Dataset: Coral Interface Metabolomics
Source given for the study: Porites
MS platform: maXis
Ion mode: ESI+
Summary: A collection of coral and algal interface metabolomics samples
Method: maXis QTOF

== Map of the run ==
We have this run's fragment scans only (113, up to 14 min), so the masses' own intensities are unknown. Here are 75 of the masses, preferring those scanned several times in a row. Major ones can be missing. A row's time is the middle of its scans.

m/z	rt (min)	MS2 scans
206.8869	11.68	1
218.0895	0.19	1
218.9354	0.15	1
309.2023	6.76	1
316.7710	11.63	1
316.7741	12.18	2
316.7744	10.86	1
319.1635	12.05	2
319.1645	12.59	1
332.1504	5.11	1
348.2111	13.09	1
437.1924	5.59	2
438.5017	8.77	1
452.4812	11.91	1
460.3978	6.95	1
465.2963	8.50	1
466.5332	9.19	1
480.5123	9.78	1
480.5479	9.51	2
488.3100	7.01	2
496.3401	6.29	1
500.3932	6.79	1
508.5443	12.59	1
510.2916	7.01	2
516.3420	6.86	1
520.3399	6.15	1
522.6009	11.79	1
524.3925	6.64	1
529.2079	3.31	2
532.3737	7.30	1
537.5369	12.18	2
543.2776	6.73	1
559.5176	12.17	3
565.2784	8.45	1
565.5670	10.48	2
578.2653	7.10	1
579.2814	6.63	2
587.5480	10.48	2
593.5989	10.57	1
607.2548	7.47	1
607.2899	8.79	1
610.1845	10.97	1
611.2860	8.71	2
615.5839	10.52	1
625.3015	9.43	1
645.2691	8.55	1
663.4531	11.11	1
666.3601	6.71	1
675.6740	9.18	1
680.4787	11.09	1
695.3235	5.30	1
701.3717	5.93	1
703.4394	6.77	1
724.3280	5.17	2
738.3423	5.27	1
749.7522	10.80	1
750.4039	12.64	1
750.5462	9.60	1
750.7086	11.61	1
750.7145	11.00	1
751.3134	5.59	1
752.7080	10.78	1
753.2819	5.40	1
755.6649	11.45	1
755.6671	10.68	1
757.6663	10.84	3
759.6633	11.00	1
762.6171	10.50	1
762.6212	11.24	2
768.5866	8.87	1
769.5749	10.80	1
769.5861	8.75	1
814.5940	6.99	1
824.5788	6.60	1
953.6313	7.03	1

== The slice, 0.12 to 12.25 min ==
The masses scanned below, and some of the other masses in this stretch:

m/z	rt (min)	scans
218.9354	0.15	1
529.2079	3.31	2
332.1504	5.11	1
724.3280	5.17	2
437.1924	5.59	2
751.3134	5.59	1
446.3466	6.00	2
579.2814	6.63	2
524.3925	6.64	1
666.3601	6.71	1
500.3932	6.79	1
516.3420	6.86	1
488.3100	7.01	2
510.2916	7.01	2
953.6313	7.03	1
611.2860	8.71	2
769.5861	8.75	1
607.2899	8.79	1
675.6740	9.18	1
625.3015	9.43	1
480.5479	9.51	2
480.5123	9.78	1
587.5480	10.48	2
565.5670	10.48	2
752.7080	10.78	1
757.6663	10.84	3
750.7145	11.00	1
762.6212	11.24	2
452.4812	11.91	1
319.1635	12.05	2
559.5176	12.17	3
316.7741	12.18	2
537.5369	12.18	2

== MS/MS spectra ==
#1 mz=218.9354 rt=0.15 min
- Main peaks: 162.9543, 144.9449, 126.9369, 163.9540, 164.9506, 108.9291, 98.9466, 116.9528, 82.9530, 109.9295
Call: Likely inorganic or metal-containing ion.

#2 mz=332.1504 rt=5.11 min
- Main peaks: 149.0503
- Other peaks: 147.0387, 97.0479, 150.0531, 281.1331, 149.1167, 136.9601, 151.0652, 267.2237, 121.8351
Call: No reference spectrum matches. No formula scored well. Small ions: 149.1167 C7H17O3+.

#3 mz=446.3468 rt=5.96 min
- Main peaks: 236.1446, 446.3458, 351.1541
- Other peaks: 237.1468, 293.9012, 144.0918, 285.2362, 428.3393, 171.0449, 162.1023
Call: Best ion formula, uncertain: C24H48NO6+.

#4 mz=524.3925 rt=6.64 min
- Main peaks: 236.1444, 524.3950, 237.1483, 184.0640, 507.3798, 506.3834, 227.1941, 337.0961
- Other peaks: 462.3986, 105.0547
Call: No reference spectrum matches. No formula scored well. Mass differences fit H2O to 506.3834. Small ions: 105.0547 C4H9O3+.

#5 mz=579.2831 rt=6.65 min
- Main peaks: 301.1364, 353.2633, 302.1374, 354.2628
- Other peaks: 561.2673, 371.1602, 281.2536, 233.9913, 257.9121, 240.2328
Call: Best ion formula, uncertain: C25H48NaO11S+. Another ion of the same compound would help confirm this.

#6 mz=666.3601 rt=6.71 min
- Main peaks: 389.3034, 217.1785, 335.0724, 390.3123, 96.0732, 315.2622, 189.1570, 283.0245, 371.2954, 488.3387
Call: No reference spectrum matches. No formula scored well.

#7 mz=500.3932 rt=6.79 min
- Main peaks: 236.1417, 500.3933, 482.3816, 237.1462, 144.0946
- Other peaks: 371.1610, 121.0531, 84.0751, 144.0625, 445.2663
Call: Best ion formula, uncertain: C28H54NO6+.
Peaks:
500.3933 = C28H54NO6+ (precursor)
482.3816 = C28H52NO5+ loss of H2O
236.1417 = C14H20O3+•

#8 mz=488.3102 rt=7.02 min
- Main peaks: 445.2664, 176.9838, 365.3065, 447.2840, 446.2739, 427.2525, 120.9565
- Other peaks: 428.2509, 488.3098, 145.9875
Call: Best ion formula, uncertain: C23H48NNaO6P+.

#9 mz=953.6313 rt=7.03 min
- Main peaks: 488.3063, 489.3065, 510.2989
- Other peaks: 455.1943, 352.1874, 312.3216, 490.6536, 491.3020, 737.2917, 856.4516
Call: Best ion formula, uncertain: C46H96N2NaO12P2+. Another ion of the same compound would help confirm this.

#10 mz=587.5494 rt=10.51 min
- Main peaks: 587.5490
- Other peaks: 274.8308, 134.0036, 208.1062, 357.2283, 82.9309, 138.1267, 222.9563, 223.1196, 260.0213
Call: Ion formula C36H72N2NaO2+; adduct and structure open. Another ion of the same compound would help confirm this.

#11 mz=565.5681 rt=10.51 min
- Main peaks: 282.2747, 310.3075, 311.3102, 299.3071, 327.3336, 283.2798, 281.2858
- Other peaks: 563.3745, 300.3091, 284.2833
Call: Ion formula C36H73N2O2+; adduct and structure open. A better scan would help confirm this. Much of the strong signal is not assigned to this ion.

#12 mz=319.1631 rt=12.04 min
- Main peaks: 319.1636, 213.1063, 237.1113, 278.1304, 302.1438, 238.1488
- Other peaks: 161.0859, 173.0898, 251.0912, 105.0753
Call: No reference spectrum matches. No formula scored well.

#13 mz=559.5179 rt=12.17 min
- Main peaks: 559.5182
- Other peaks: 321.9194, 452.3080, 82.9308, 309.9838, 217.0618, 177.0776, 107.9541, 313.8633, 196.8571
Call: Best ion formula, uncertain: C34H68N2NaO2+. Another ion of the same compound would help confirm this.

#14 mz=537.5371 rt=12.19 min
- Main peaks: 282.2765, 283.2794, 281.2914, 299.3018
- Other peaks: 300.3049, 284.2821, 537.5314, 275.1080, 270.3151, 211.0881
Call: Best ion formula, uncertain: C34H69N2O2+. A better scan would help confirm this.

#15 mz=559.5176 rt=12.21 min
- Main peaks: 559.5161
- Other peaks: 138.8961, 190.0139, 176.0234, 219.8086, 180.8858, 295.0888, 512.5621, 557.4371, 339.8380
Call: Best ion formula, uncertain: C34H68N2NaO2+. Another ion of the same compound would help confirm this.

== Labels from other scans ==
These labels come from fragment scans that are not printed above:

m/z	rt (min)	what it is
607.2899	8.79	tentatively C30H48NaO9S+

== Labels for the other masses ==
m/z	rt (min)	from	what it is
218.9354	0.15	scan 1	probably an inorganic or metal-containing ion
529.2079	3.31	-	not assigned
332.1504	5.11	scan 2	not assigned
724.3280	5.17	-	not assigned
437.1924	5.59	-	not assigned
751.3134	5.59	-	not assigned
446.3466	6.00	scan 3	tentatively C24H48NO6+
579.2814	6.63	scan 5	tentatively C25H48NaO11S+
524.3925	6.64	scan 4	not assigned
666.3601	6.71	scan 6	not assigned
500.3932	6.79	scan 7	tentatively C28H54NO6+
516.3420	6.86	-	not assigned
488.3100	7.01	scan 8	tentatively C23H48NNaO6P+
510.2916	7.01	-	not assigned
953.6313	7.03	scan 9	tentatively C46H96N2NaO12P2+
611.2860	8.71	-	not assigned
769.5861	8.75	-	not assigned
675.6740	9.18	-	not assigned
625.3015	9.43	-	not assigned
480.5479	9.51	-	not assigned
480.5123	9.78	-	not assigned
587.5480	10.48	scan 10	probably C36H72N2NaO2+
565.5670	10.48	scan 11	probably C36H73N2O2+ (the spectrum may be mixed)
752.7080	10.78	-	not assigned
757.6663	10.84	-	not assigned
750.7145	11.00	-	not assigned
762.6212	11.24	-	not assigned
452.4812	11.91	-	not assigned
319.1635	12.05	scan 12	not assigned
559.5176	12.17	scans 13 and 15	tentatively C34H68N2NaO2+
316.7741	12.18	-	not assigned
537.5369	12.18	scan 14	tentatively C34H69N2O2+